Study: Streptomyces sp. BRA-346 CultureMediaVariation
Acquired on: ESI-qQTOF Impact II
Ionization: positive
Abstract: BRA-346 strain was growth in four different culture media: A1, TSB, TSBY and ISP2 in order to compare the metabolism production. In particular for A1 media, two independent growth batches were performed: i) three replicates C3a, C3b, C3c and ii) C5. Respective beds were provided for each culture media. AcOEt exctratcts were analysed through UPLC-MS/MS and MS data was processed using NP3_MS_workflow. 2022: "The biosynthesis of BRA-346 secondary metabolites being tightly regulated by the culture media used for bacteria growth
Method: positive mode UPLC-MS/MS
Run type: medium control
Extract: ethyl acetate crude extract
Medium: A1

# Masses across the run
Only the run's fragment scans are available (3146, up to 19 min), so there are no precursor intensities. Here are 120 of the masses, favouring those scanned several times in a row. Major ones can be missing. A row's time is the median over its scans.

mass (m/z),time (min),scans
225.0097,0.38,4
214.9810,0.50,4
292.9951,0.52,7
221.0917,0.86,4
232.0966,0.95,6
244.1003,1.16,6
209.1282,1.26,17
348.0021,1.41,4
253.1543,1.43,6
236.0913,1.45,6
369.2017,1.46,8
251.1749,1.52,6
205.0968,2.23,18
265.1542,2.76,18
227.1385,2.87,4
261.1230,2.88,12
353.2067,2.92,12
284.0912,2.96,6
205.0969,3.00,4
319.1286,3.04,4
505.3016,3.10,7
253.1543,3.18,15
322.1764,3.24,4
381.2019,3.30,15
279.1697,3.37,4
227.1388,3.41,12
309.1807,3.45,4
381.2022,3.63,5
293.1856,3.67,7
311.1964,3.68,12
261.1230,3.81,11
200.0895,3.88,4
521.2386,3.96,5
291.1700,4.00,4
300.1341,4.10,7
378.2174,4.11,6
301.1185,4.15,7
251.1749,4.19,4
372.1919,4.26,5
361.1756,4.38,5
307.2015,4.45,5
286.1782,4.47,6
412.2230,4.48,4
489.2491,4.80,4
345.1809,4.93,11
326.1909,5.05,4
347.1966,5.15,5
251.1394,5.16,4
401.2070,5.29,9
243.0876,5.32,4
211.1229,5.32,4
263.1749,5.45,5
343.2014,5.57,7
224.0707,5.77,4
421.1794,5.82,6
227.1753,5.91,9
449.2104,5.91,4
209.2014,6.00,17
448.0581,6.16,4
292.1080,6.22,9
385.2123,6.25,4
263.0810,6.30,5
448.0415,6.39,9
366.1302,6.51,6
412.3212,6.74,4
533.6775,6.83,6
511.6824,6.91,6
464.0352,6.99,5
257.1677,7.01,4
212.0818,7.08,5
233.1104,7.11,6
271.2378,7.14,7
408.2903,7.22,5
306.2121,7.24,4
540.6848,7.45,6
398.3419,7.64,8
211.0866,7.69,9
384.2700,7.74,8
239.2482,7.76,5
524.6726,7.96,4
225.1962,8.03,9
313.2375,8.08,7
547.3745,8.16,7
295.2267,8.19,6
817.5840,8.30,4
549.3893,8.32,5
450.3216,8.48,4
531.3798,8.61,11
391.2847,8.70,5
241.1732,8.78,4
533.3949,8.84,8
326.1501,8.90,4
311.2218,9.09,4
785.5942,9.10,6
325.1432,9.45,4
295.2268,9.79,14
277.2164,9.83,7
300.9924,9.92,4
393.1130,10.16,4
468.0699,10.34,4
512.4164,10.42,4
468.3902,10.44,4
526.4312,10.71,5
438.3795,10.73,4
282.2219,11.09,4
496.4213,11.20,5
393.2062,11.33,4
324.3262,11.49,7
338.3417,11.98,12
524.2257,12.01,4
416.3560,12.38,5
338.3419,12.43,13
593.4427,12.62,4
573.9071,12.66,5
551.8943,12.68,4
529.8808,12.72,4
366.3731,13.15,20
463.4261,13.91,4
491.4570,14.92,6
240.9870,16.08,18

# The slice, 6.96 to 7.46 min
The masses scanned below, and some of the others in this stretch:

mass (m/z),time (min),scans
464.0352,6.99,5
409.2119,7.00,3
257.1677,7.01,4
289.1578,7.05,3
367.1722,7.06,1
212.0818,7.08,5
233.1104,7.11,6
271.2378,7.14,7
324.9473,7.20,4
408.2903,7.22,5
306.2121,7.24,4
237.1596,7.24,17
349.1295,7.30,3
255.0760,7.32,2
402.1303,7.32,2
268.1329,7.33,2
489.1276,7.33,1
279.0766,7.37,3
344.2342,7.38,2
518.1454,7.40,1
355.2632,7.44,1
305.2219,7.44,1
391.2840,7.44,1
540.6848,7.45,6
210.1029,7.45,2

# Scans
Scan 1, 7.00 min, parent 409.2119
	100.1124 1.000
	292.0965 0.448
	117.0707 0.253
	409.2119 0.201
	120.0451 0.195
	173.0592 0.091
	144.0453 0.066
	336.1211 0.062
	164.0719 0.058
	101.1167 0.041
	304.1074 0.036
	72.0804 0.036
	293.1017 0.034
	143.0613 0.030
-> Ion C24H29N2O4+, likely [M+H]+ of C24H28N2O4; structure open.
Assigned peaks: 409.2119 C24H29N2O4+ precursor; 292.0965 C18H14NO3+; 164.0719 C9H10NO2+; 144.0453 C9H6NO+; 120.0451 C7H6NO+; 117.0707 C9H9+; 100.1124 C6H14N+

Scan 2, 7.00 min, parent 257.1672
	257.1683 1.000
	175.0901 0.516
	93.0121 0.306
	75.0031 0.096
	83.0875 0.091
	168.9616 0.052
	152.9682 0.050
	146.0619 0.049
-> Formula candidates: C13H25N2OS+, score 0.12. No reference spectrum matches.

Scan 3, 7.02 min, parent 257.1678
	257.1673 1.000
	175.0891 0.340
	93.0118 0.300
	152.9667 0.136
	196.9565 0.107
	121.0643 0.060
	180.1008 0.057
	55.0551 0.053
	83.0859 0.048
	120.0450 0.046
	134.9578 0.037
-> Fragments with one fitting formula: 83.0859 C6H11+, 55.0551 C4H7+. Formula: undetermined. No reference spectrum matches.

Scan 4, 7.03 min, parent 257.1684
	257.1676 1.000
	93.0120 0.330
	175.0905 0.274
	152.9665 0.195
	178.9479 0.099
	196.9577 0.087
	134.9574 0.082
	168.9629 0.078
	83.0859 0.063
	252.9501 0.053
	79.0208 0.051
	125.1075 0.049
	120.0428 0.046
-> Fragments with one fitting formula: 125.1075 C7H13N2+, 83.0859 C6H11+. Formula: undetermined. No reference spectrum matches.

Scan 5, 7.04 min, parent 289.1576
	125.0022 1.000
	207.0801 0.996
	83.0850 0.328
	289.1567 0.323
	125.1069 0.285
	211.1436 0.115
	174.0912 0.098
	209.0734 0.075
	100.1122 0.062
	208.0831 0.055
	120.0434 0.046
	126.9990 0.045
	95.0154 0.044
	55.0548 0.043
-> Best ion formula, uncertain: C13H25N2O3S+.
Assigned peaks: 289.1567 C13H25N2O3S+ precursor; 207.0801 C7H15N2O3S+; 174.0912 C11H12NO+; 125.1069 C7H13N2+; 100.1122 C6H14N+; 83.0850 C6H11+; 55.0548 C4H7+
Candidates for C13H24N2O3S [M+H]+, with the chance of each: 0.46 (cyclohexylamino)-cyclohexyliminomethanesulfonic acid, O=S(=O)(O)C(=NC1CCCCC1)NC1CCCCC1; 0.54 other

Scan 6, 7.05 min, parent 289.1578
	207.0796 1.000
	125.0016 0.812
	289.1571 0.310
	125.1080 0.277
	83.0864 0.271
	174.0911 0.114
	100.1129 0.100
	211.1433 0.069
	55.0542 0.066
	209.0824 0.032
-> Best ion formula, uncertain: C13H25N2O3S+.
Assigned peaks: 289.1571 C13H25N2O3S+ precursor; 207.0796 C7H15N2O3S+; 174.0911 C11H12NO+; 125.1080 C7H13N2+; 100.1129 C6H14N+; 83.0864 C6H11+; 55.0542 C4H7+
Candidates for C13H24N2O3S [M+H]+, with the chance of each: 0.46 (cyclohexylamino)-cyclohexyliminomethanesulfonic acid, O=S(=O)(O)C(=NC1CCCCC1)NC1CCCCC1; 0.54 other

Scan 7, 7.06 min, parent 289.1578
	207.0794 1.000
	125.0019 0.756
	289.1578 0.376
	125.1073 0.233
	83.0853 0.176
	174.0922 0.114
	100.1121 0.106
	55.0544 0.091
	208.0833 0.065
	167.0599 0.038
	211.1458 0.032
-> Best ion formula, uncertain: C13H25N2O3S+.
Assigned peaks: 289.1578 C13H25N2O3S+ precursor; 207.0794 C7H15N2O3S+; 174.0922 C11H12NO+; 125.1073 C7H13N2+; 100.1121 C6H14N+; 83.0853 C6H11+; 55.0544 C4H7+
Candidates for C13H24N2O3S [M+H]+, with the chance of each: 0.46 (cyclohexylamino)-cyclohexyliminomethanesulfonic acid, O=S(=O)(O)C(=NC1CCCCC1)NC1CCCCC1; 0.54 other

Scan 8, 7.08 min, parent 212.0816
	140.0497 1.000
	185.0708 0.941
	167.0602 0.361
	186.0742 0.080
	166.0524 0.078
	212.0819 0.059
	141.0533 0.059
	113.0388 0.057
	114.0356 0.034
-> Ion C12H10N3O+, likely [M+H]+ of C12H9N3O; structure open.
Assigned peaks: 212.0819 C12H10N3O+ precursor; 185.0708 C11H9N2O+; 167.0602 C11H7N2+; 140.0497 C10H6N+; 113.0388 C9H5+
Candidates for C12H9N3O [M+H]+, with the chance of each: 0.32 9H-Pyrido[3,4-b]indole-1-carboxamide, NC(=O)c1nccc2c1[nH]c1ccccc12; 0.11 9H-pyrido[3,4-b]indole-3-carboxamide, NC(=O)c1cc2c(cn1)[nH]c1ccccc12; 0.05 1H-indeno[1,2-b]pyrazine-2-carboxamide, NC(=O)c1cnc2c3ccccc3cc-2[nH]1; 0.52 other

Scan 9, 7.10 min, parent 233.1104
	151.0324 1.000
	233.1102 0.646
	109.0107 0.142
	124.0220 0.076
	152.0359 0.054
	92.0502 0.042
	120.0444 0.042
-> [M+H]+ of C13H16N2S, probably N-Cyclohexyl-1,3-benzothiazol-2-amine, c1ccc2sc(NC3CCCCC3)nc2c1. Likely class: Benzothiazoles.
Assigned peaks: 233.1102 C13H17N2S+ precursor; 151.0324 C7H7N2S+; 124.0220 C6H6NS+; 109.0107 C6H5S+; 92.0502 C6H6N+
Candidates for C13H16N2S [M+H]+, with the chance of each: 0.77 N-Cyclohexyl-1,3-benzothiazol-2-amine, c1ccc2sc(NC3CCCCC3)nc2c1; 0.23 other

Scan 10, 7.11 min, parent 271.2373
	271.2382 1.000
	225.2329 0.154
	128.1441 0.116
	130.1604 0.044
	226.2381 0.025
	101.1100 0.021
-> Ion C15H31N2O2+, likely [M+H]+ of C15H30N2O2; structure open.
Assigned peaks: 271.2382 C15H31N2O2+ precursor; 225.2329 C14H29N2+; 130.1604 C8H20N+; 128.1441 C8H18N+

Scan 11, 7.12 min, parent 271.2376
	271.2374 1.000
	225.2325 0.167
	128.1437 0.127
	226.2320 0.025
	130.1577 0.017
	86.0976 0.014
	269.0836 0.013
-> Ion C15H31N2O2+, likely [M+H]+ of C15H30N2O2; structure open.
Assigned peaks: 271.2374 C15H31N2O2+ precursor; 225.2325 C14H29N2+; 128.1437 C8H18N+; 86.0976 C5H12N+

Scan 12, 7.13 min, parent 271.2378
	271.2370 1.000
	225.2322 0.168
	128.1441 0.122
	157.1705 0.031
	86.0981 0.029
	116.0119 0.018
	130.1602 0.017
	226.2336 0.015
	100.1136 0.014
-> Precursor loses CH2O2 to 225.2322. Formula candidates: C15H31N2O2+, score 0.87. The first would be C15H30N2O2 as [M+H]+. Under C15H31N2O2+: fragments: 225.2322 C14H29N2+, 157.1705 C9H21N2+, 130.1602 C8H20N+, 128.1441 C8H18N+. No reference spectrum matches.

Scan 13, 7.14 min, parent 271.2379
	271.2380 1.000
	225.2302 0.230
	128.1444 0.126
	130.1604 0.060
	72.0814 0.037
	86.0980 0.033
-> Best ion formula, uncertain: C15H31N2O2+. This scan alone may not settle the call.

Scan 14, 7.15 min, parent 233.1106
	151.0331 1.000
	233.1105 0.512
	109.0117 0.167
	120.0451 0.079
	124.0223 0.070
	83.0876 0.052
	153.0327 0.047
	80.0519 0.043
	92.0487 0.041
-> [M+H]+ of C13H16N2S, probably N-Cyclohexyl-1,3-benzothiazol-2-amine, c1ccc2sc(NC3CCCCC3)nc2c1.
Assigned peaks: 233.1105 C13H17N2S+ precursor; 151.0331 C7H7N2S+; 124.0223 C6H6NS+; 109.0117 C6H5S+
Candidates for C13H16N2S [M+H]+, with the chance of each: 0.77 N-Cyclohexyl-1,3-benzothiazol-2-amine, c1ccc2sc(NC3CCCCC3)nc2c1; 0.23 other

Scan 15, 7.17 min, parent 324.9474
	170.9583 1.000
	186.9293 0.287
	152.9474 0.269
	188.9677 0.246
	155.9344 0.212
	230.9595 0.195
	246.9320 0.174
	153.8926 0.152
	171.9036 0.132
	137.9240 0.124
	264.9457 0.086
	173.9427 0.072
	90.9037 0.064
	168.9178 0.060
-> Reads as inorganic or metal-containing ion.

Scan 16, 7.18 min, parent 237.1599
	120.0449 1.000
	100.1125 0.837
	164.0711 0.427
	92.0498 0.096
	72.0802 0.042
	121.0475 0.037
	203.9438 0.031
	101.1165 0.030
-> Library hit: Procaine; C13H20N2O2; [M+H]+; CCN(CC)CCOC(=O)c1ccc(N)cc1.
Assigned peaks: 164.0711 C9H10NO2+; 120.0449 C7H6NO+; 100.1125 C6H14N+; 92.0498 C6H6N+; 72.0802 C4H10N+

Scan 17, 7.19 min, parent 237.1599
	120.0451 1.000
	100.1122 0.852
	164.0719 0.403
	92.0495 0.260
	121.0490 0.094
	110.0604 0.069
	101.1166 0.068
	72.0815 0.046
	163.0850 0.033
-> Level 2: Procaine | C13H20N2O2 | [M+H]+ | CCN(CC)CCOC(=O)c1ccc(N)cc1.
Assigned peaks: 164.0719 C9H10NO2+; 120.0451 C7H6NO+; 100.1122 C6H14N+; 92.0495 C6H6N+; 72.0815 C4H10N+

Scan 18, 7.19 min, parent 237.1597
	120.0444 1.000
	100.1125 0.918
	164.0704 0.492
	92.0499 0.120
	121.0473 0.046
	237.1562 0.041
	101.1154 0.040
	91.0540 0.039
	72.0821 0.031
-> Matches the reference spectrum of Procaine. Formula C13H20N2O2, ion [M+H]+, structure CCN(CC)CCOC(=O)c1ccc(N)cc1.
Assigned peaks: 164.0704 C9H10NO2+; 120.0444 C7H6NO+; 100.1125 C6H14N+; 92.0499 C6H6N+

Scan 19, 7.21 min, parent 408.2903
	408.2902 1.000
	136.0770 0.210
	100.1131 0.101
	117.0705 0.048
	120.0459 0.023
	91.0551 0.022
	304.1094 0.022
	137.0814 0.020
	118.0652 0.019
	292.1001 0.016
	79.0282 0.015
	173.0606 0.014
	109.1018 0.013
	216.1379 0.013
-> Formula only (level 4): C27H37NO2, [M+H]+.
Assigned peaks: 408.2902 C27H38NO2+ precursor; 216.1379 C14H18NO+; 173.0606 C11H9O2+; 136.0770 C8H10NO+; 118.0652 C8H8N+; 117.0705 C9H9+; 109.1018 C8H13+; 100.1131 C6H14N+; 91.0551 C7H7+

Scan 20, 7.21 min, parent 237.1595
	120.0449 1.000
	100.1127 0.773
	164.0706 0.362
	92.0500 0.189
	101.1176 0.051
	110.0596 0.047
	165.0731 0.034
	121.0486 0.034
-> Level 2: Procaine | C13H20N2O2 | [M+H]+ | C(COC(=O)c1ccc(N)cc1)N(CC)CC.
Assigned peaks: 164.0706 C9H10NO2+; 120.0449 C7H6NO+; 100.1127 C6H14N+; 92.0500 C6H6N+

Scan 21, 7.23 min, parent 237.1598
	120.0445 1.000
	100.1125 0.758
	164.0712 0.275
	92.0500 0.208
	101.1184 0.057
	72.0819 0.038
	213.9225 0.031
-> Putatively Procaine (C13H20N2O2, [M+H]+): CCN(CC)CCOC(=O)c1ccc(N)cc1.
Assigned peaks: 164.0712 C9H10NO2+; 120.0445 C7H6NO+; 100.1125 C6H14N+; 92.0500 C6H6N+; 72.0819 C4H10N+

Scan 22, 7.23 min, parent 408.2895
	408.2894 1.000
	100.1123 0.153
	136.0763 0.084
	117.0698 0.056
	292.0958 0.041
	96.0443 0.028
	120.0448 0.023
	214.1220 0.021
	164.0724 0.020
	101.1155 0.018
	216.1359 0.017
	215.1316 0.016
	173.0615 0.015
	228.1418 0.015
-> Fragments with one fitting formula: 136.0763 C8H10NO+, 117.0698 C9H9+, 100.1123 C6H14N+. Formula: undetermined. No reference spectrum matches.

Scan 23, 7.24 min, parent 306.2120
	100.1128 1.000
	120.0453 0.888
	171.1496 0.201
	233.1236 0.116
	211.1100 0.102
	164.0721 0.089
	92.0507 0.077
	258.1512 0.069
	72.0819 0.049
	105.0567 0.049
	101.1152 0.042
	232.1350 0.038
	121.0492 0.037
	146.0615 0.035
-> Fragments with one fitting formula: 100.1128 C6H14N+, 92.0507 C6H6N+. Formula: undetermined. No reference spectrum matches.

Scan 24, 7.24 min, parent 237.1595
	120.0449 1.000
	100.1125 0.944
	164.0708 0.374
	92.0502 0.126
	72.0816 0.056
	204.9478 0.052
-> [M+H]+ of Procaine (C13H20N2O2); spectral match. C(CN(CC)CC)OC(=O)c1ccc(N)cc1.
Assigned peaks: 164.0708 C9H10NO2+; 120.0449 C7H6NO+; 100.1125 C6H14N+; 92.0502 C6H6N+; 72.0816 C4H10N+

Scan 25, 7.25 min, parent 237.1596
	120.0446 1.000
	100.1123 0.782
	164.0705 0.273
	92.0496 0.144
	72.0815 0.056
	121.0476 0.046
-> [M+H]+, C13H20N2O2, N(CC)(CC)CCOC(=O)c1ccc(N)cc1, Procaine [level 2].
Assigned peaks: 164.0705 C9H10NO2+; 120.0446 C7H6NO+; 100.1123 C6H14N+; 92.0496 C6H6N+; 72.0815 C4H10N+

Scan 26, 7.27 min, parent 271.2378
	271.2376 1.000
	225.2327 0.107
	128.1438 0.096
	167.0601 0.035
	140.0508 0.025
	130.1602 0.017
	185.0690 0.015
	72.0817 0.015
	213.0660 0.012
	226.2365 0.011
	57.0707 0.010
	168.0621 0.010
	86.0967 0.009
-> Ion C15H31N2O2+, likely [M+H]+ of C15H30N2O2; structure open.
Assigned peaks: 271.2376 C15H31N2O2+ precursor; 225.2327 C14H29N2+; 130.1602 C8H20N+; 128.1438 C8H18N+; 86.0967 C5H12N+; 72.0817 C4H10N+; 57.0707 C4H9+

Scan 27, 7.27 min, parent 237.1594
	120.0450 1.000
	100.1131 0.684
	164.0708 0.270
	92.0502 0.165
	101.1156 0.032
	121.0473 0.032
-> [M+H]+, C13H20N2O2, CCN(CC)CCOC(=O)c1ccc(N)cc1, Procaine [level 2].
Assigned peaks: 164.0708 C9H10NO2+; 120.0450 C7H6NO+; 100.1131 C6H14N+; 92.0502 C6H6N+

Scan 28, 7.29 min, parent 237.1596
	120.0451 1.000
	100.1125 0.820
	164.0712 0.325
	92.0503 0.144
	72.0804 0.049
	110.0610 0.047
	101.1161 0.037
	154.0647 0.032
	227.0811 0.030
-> Putatively Procaine (C13H20N2O2, [M+H]+): CCN(CC)CCOC(=O)c1ccc(N)cc1.
Assigned peaks: 164.0712 C9H10NO2+; 120.0451 C7H6NO+; 110.0610 C6H8NO+; 100.1125 C6H14N+; 92.0503 C6H6N+; 72.0804 C4H10N+

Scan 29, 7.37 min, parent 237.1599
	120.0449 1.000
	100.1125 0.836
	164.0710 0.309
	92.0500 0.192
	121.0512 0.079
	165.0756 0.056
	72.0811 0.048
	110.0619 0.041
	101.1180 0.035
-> Level 2: Procaine | C13H20N2O2 | [M+H]+ | CCN(CC)CCOC(=O)c1ccc(N)cc1.
Assigned peaks: 164.0710 C9H10NO2+; 120.0449 C7H6NO+; 100.1125 C6H14N+; 92.0500 C6H6N+; 72.0811 C4H10N+

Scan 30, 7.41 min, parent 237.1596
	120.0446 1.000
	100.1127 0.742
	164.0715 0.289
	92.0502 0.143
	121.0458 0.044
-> Procaine, C13H20N2O2, [M+H]+, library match (level 2). SMILES CCN(CC)CCOC(=O)c1ccc(N)cc1.
Assigned peaks: 164.0715 C9H10NO2+; 120.0446 C7H6NO+; 100.1127 C6H14N+; 92.0502 C6H6N+

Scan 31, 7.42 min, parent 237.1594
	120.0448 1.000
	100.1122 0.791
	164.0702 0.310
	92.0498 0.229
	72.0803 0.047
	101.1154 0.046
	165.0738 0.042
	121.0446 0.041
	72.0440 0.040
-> Neutral formula C13H20N2O2 ([M+H]+); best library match Procaine, SMILES c1(C(=O)OCCN(CC)CC)ccc(N)cc1.
Assigned peaks: 164.0702 C9H10NO2+; 120.0448 C7H6NO+; 100.1122 C6H14N+; 92.0498 C6H6N+; 72.0803 C4H10N+

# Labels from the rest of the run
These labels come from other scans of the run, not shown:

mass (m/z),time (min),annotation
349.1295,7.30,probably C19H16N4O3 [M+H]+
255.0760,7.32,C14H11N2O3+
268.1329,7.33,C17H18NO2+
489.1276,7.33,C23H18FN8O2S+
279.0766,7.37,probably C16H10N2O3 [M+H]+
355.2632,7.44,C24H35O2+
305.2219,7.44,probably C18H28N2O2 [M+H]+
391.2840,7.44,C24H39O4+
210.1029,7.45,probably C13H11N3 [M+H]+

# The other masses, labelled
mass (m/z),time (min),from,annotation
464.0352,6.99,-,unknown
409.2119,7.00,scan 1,probably C24H28N2O4 [M+H]+
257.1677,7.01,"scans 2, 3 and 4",unknown
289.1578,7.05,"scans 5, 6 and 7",tentatively C13H25N2O3S+
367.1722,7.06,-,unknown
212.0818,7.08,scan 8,probably C12H9N3O [M+H]+
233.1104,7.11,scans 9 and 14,"likely N-Cyclohexyl-1,3-benzothiazol-2-amine, C13H16N2S [M+H]+, usually a lab contaminant"
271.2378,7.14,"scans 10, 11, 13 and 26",probably C15H30N2O2 [M+H]+
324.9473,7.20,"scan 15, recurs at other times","probably an inorganic or metal-containing ion (perhaps background, or a peak's tail)"
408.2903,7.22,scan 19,probably C27H37NO2 [M+H]+
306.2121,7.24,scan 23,unknown
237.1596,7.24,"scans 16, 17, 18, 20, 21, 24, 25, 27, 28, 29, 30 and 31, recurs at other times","putatively Procaine, C13H20N2O2 [M+H]+ (perhaps background, or a peak's tail)"
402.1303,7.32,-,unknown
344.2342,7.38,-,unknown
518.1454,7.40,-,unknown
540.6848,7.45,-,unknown